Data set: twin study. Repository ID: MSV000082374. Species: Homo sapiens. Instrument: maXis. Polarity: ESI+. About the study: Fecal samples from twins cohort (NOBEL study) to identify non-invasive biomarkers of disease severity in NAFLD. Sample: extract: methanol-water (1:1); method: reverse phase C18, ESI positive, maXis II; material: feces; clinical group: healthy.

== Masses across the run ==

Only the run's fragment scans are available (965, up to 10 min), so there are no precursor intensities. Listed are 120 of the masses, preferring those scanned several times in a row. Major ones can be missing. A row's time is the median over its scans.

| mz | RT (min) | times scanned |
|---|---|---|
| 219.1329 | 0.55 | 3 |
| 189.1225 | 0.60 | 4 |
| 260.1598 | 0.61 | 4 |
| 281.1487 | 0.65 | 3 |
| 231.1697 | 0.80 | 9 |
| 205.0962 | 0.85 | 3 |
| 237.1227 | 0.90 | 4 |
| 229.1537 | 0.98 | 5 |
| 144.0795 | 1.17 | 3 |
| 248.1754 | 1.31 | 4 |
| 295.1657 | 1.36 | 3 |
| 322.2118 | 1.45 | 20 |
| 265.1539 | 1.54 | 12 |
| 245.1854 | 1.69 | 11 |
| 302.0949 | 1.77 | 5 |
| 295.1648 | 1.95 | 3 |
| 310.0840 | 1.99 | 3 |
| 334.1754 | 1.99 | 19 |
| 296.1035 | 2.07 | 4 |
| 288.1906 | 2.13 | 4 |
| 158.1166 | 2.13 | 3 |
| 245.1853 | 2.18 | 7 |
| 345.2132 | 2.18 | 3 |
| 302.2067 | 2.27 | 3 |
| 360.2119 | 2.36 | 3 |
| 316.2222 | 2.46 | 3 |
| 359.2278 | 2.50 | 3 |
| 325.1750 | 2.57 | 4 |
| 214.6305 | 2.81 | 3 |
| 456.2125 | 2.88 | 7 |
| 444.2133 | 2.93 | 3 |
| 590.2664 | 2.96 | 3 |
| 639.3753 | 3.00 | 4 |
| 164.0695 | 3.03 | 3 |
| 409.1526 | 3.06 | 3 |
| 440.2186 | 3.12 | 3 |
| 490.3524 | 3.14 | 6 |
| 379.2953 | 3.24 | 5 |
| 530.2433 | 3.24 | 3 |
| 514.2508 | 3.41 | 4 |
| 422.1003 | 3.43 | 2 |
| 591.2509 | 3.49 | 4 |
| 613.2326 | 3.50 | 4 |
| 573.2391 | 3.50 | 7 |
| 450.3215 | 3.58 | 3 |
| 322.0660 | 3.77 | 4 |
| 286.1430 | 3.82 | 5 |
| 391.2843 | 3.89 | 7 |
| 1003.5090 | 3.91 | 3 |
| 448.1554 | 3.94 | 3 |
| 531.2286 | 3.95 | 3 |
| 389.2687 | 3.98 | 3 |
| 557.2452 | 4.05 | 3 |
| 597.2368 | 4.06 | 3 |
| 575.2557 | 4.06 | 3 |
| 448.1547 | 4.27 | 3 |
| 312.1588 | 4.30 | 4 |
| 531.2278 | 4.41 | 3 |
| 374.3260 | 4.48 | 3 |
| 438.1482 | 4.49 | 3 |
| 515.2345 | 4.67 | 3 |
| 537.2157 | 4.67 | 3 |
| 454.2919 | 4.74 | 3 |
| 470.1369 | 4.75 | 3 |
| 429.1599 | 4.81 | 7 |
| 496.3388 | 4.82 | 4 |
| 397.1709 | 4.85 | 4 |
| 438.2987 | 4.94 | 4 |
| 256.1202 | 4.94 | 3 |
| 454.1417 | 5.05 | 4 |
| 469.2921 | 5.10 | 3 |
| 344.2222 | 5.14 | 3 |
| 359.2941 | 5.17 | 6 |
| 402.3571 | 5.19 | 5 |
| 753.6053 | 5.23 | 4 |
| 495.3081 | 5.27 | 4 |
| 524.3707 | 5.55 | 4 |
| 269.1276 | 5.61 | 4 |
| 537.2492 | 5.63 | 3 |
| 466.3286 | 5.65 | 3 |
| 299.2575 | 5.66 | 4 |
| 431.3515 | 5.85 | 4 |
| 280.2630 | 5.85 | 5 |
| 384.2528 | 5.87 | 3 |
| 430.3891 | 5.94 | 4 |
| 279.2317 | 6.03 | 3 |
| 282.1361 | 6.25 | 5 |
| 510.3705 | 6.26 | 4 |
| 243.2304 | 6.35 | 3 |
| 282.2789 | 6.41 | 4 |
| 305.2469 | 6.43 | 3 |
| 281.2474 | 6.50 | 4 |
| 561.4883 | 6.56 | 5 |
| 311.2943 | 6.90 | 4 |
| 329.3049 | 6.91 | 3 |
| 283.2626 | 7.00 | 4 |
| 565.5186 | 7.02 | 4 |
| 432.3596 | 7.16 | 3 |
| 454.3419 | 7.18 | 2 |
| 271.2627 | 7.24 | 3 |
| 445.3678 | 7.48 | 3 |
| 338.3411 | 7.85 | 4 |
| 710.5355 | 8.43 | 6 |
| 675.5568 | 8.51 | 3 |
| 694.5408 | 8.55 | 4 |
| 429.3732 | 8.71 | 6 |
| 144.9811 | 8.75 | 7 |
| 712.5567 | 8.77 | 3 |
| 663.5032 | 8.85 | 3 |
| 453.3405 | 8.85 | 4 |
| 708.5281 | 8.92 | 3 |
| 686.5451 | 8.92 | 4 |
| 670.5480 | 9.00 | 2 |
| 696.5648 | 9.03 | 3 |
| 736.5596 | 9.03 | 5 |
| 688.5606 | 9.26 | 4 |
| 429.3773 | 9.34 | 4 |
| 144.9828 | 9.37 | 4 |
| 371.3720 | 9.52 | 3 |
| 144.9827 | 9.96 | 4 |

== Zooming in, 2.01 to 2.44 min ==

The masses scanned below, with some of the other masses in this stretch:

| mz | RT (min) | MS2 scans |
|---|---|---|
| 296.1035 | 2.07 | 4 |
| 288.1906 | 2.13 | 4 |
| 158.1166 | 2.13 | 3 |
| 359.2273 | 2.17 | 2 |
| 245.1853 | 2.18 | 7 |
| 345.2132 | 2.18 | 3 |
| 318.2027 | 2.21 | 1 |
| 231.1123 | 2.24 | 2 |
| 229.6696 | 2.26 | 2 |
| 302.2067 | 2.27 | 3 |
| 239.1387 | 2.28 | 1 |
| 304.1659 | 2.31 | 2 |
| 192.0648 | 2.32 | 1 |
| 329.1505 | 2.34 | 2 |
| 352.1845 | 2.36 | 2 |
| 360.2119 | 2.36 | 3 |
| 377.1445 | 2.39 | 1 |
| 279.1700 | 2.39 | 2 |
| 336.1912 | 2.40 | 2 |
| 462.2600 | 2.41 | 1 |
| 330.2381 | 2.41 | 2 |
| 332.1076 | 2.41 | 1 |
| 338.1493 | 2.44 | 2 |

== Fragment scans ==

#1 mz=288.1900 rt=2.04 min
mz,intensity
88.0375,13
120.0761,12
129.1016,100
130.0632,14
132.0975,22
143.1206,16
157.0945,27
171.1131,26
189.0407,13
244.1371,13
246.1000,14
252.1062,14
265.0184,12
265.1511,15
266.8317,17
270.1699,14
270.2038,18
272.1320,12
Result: Ion formula probably C13H26N3O4+. This scan alone may not settle the call.

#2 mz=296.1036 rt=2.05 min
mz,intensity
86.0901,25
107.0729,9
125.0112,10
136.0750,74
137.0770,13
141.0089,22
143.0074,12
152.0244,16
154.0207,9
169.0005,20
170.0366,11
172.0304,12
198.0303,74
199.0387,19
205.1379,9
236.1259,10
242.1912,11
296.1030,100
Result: Fragments with one fitting formula: 136.0750 C8H10NO+. Commonly read as 136.0750 (tyrosine immonium), though other structures fit. Formula: undetermined. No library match.

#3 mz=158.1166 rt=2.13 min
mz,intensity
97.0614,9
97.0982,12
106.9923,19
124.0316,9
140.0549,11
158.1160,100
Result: Ion formula C8H16NO2+; adduct and structure open. This scan alone may not settle the call.

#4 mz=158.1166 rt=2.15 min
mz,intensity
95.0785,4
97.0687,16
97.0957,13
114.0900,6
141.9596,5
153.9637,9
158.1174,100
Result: Ion formula C8H16NO2+; adduct and structure open. This scan alone may not settle the call.

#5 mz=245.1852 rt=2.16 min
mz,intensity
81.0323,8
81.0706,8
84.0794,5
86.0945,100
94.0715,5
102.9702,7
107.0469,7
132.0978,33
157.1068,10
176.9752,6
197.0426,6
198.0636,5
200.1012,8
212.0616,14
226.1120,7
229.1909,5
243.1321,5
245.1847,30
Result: Likely formula C12H24N2O3 ([M+H]+, ion C12H25N2O3+). Much of the strong signal is not assigned to this ion.

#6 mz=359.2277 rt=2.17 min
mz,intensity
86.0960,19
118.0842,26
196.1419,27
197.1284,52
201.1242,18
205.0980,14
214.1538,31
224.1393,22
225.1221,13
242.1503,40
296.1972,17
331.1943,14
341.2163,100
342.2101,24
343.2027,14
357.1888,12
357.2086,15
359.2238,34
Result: Ion formula probably C16H31N4O5+. This scan alone may not settle the call. Confidence 0.72.
Peak assignments: 359.2238 precursor; 341.2163 C16H29N4O4+ (H2O lost); 331.1943 C14H27N4O5+ (C2H4 lost); 225.1221 C11H17N2O3+; 224.1393 C13H20O3+•; 214.1538 C10H20N3O2+; 196.1419 C10H18N3O+; 86.0960 C5H12N+

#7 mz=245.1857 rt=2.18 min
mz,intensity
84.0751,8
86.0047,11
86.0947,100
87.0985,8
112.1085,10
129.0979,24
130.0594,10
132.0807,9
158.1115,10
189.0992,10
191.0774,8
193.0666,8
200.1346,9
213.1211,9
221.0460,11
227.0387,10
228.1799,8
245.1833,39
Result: Likely formula C12H24N2O3 ([M+H]+, ion C12H25N2O3+). Much of the strong signal is not assigned to this ion.

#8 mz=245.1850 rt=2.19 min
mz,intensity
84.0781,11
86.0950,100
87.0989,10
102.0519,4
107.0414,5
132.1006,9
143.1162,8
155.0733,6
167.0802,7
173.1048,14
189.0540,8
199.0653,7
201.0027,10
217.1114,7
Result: Tentatively Leucylleucine, CC(C)CC(N)C(=O)NC(CC(C)C)C(=O)O or a related isomer (C12H24N2O3, [M+H]+). Confidence 0.55. Class: Carboxylic acids and derivatives. This scan alone may not settle the call.
Peak assignments: 143.1162 C7H15N2O+; 132.1006 C6H14NO2+; 86.0950 C5H12N+
Structure candidates for C12H24N2O3 [M+H]+, most likely first: Leucylleucine, CC(C)CC(N)C(=O)NC(CC(C)C)C(=O)O: 0.17; H-Leu-Ile-OH, CCC(C)C(NC(=O)C(N)CC(C)C)C(=O)O: 0.04; other: 0.79

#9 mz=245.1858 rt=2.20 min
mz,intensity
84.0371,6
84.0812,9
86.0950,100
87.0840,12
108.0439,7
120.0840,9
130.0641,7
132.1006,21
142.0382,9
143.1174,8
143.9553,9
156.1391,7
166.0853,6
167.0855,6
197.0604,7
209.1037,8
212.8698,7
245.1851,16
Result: Likely formula C12H24N2O3 ([M+H]+, ion C12H25N2O3+). Confidence 0.90. Class: Carboxylic acids and derivatives.
Peak assignments: 245.1851 precursor; 143.1174 C7H15N2O+; 132.1006 C6H14NO2+; 130.0641 C9H8N+; 108.0439 C6H6NO+; 86.0950 C5H12N+
Structure candidates for C12H24N2O3 [M+H]+, most likely first: Leucylleucine, CC(C)CC(N)C(=O)NC(CC(C)C)C(=O)O: 0.12; H-Leu-Ile-OH, CCC(C)C(NC(=O)C(N)CC(C)C)C(=O)O: 0.06; H-Ile-Leu-OH, CCC(C)C(N)C(=O)NC(CC(C)C)C(=O)O: 0.03; other: 0.79

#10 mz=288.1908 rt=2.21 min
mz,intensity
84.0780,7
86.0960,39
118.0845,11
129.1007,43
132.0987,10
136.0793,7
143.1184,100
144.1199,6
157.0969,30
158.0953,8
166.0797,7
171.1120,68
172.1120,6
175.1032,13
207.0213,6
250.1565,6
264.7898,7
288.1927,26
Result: Likely formula C13H25N3O4 ([M+H]+, ion C13H26N3O4+). This scan alone may not settle the call. Confidence 0.74.
Peak assignments: 288.1927 precursor; 171.1120 C8H15N2O2+; 158.0953 C11H12N+; 157.0969 C7H13N2O2+; 129.1007 C6H13N2O+; 118.0845 C5H12NO2+; 86.0960 C5H12N+
Structure candidates for C13H25N3O4 [M+H]+, most likely first: Gly-Val-Ile, CCC(C)C(NC(=O)C(NC(=O)CN)C(C)C)C(=O)O: 0.14; Gly-Val-Leu, CC(C)CC(NC(=O)C(NC(=O)CN)C(C)C)C(=O)O: 0.09; other: 0.77

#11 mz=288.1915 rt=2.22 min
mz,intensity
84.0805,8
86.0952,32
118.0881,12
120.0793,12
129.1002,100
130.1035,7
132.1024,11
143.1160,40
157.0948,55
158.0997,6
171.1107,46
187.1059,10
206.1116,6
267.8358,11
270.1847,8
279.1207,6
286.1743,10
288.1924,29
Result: Ion formula probably C13H26N3O4+. This scan alone may not settle the call.

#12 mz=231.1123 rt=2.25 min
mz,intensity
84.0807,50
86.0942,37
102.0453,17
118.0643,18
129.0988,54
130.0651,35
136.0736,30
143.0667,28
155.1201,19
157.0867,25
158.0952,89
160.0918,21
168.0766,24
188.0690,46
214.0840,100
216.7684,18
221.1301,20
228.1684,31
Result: Neutral losses: NH3 to 214.0840. Fragments with one fitting formula: 158.0952 C11H12N+, 130.0651 C9H8N+, 118.0643 C8H8N+, 84.0807 C5H10N+. Commonly read as 130.0651 (indole methylene), 84.0807 (lysine or pipecolate immonium), though other structures fit. Formula: undetermined. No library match.

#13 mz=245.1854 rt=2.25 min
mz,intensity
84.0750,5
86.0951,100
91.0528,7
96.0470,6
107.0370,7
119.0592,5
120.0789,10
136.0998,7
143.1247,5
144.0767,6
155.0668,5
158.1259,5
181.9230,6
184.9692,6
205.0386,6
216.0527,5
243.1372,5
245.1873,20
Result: Tentatively Leucylleucine, CC(C)CC(N)C(=O)NC(CC(C)C)C(=O)O or a related isomer (C12H24N2O3, [M+H]+). Confidence 0.56. Class: Carboxylic acids and derivatives.
Peak assignments: 120.0789 C8H10N+; 119.0592 C7H7N2+; 91.0528 C7H7+; 86.0951 C5H12N+
Structure candidates for C12H24N2O3 [M+H]+, most likely first: Leucylleucine, CC(C)CC(N)C(=O)NC(CC(C)C)C(=O)O: 0.12; H-Leu-Ile-OH, CCC(C)C(NC(=O)C(N)CC(C)C)C(=O)O: 0.05; other: 0.83

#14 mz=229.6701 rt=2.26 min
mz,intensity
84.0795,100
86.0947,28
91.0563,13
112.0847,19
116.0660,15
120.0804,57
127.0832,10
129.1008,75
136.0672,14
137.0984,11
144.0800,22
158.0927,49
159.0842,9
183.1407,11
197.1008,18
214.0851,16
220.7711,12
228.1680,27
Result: Formula: undetermined. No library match.

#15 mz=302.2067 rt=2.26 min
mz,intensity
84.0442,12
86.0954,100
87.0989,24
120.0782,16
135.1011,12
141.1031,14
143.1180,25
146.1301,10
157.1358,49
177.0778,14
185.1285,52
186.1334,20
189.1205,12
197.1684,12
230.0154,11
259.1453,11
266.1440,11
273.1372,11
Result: Ion formula probably C14H28N3O4+.

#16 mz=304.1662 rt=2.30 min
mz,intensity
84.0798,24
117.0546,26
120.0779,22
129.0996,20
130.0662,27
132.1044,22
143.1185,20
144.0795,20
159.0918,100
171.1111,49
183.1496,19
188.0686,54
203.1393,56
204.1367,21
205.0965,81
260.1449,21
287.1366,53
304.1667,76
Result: Fragments with one fitting formula: 144.0795 C10H10N+, 117.0546 C5H9O3+, 84.0798 C5H10N+. Commonly read as 84.0798 (lysine or pipecolate immonium), though other structures fit. Formula: undetermined. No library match.

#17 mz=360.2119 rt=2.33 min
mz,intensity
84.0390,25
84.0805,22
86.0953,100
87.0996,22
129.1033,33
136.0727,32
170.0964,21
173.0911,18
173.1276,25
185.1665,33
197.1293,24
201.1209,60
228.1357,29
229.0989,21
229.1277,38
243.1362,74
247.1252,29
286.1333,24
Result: Likely formula C16H29N3O6 ([M+H]+, ion C16H30N3O6+). This scan alone may not settle the call. Confidence 0.73.
Peak assignments: 243.1362 C14H17N3O+•; 228.1357 C15H18NO+; 201.1209 C9H17N2O3+; 173.1276 C8H17N2O2+; 173.0911 C7H13N2O3+; 86.0953 C5H12N+; 84.0805 C5H10N+
Structure candidates for C16H29N3O6 [M+H]+, most likely first: Val-Glu-Leu, CC(C)CC(NC(=O)C(CCC(=O)O)NC(=O)C(N)C(C)C)C(=O)O: 0.14; Val-Glu-Ile, CCC(C)C(NC(=O)C(CCC(=O)O)NC(=O)C(N)C(C)C)C(=O)O: 0.13; other: 0.73

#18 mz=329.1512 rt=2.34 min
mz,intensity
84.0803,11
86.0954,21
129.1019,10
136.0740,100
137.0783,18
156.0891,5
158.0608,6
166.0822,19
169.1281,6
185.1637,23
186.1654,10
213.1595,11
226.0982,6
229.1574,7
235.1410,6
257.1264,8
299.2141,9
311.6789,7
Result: Ion formula probably C15H25N2O4S+. Confidence 0.56.
Peak assignments: 257.1264 C15H17N2O2+; 235.1410 C13H19N2O2+ (C2H6O2S lost); 213.1595 C11H21N2O2+; 185.1637 C10H21N2O+; 136.0740 C8H10NO+; 129.1019 C6H13N2O+; 86.0954 C5H12N+; 84.0803 C5H10N+

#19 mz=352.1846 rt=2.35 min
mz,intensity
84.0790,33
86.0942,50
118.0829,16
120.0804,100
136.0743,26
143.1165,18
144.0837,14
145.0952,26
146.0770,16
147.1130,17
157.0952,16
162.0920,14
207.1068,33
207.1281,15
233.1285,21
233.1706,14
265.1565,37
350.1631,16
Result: Ion formula probably C17H26N3O5+. This scan alone may not settle the call.

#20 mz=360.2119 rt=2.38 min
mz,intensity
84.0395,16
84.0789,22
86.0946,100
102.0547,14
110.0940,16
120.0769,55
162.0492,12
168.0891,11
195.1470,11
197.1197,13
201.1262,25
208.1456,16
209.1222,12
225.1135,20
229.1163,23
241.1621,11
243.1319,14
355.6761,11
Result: Likely formula C16H29N3O6 ([M+H]+, ion C16H30N3O6+). This scan alone may not settle the call. Confidence 0.87.
Peak assignments: 243.1319 C11H19N2O4+; 229.1163 C10H17N2O4+; 225.1135 C15H15NO+•; 208.1456 C13H20O2+•; 201.1262 C14H17O+; 197.1197 C14H15N+•; 195.1470 C11H19N2O+; 168.0891 C8H12N2O2+•; 162.0492 C4H8N3O4+; 102.0547 C4H8NO2+
Structure candidates for C16H29N3O6 [M+H]+, most likely first: Asp-Leu-Ile, CCC(C)C(NC(=O)C(CC(C)C)NC(=O)C(N)CC(=O)O)C(=O)O: 0.06; Asp-Ile-Ile, CCC(C)C(NC(=O)C(NC(=O)C(N)CC(=O)O)C(C)CC)C(=O)O: 0.06; Asp-Leu-Leu, CC(C)CC(NC(=O)C(CC(C)C)NC(=O)C(N)CC(=O)O)C(=O)O: 0.04; Asp-Ile-Leu, CCC(C)C(NC(=O)C(N)CC(=O)O)C(=O)NC(CC(C)C)C(=O)O: 0.03; other: 0.81

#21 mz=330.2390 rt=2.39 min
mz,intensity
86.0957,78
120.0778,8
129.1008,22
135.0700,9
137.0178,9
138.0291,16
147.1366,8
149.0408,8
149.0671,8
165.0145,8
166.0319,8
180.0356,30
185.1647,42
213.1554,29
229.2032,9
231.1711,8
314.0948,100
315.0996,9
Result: Ion formula C16H32N3O4+; adduct and structure open. This scan alone may not settle the call. Much of the strong signal is not assigned to this ion.

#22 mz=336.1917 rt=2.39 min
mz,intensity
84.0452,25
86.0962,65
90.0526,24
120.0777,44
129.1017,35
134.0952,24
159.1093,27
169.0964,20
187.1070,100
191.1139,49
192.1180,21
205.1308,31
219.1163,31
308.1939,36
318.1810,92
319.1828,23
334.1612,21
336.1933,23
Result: Ion formula probably C17H26N3O4+. This scan alone may not settle the call.

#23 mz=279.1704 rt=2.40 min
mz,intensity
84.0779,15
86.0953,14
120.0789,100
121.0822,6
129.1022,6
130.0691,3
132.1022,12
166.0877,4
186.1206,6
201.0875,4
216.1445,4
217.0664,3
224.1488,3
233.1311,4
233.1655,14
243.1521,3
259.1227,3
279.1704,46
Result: Likely formula C15H22N2O3 ([M+H]+, ion C15H23N2O3+). This scan alone may not settle the call. Confidence 0.75.
Peak assignments: 279.1704 precursor; 129.1022 C6H13N2O+; 120.0789 C8H10N+; 86.0953 C5H12N+
Structure candidates for C15H22N2O3 [M+H]+, most likely first: H-Ile-Phe, CCC(C)C(N)C(=O)NC(Cc1ccccc1)C(=O)O: 0.13; H-Leu-Phe-OH, CC(C)CC(N)C(=O)NC(Cc1ccccc1)C(=O)O: 0.08; other: 0.79

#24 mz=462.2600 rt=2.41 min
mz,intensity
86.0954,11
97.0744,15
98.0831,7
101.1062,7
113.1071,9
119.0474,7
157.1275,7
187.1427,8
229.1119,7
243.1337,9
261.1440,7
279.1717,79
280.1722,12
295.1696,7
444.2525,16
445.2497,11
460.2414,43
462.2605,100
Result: Fragments with one fitting formula: 113.1071 C6H13N2+, 101.1062 C5H13N2+, 86.0954 C5H12N+. Formula: undetermined. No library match.

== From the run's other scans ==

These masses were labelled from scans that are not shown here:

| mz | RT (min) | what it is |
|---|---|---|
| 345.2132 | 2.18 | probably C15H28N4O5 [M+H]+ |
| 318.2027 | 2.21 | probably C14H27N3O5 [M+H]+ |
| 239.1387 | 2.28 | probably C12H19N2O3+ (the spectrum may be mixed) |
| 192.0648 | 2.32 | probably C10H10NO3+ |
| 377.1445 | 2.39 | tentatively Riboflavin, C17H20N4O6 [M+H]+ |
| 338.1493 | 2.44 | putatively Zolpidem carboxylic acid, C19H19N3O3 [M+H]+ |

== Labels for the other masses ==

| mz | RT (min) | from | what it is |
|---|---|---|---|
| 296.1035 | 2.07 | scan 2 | not assigned |
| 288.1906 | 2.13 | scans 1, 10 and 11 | probably C13H25N3O4 [M+H]+ |
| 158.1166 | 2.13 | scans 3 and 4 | probably C8H16NO2+ |
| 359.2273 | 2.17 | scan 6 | tentatively C16H31N4O5+ |
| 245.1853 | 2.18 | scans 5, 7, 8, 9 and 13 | tentatively Leucylleucine or an isomer, C12H24N2O3 [M+H]+ |
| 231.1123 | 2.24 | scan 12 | not assigned |
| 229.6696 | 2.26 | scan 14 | not assigned |
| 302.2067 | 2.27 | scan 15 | tentatively C14H28N3O4+ |
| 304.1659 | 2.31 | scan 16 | not assigned |
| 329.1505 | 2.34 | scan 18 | tentatively C15H25N2O4S+ |
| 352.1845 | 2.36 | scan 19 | tentatively C17H26N3O5+ |
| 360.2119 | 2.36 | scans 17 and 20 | probably C16H29N3O6 [M+H]+ |
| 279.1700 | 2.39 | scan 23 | probably C15H22N2O3 [M+H]+ |
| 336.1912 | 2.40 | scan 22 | tentatively C17H26N3O4+ |
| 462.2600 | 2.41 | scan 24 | not assigned |
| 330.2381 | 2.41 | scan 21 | probably C16H32N3O4+ (the spectrum may be mixed) |
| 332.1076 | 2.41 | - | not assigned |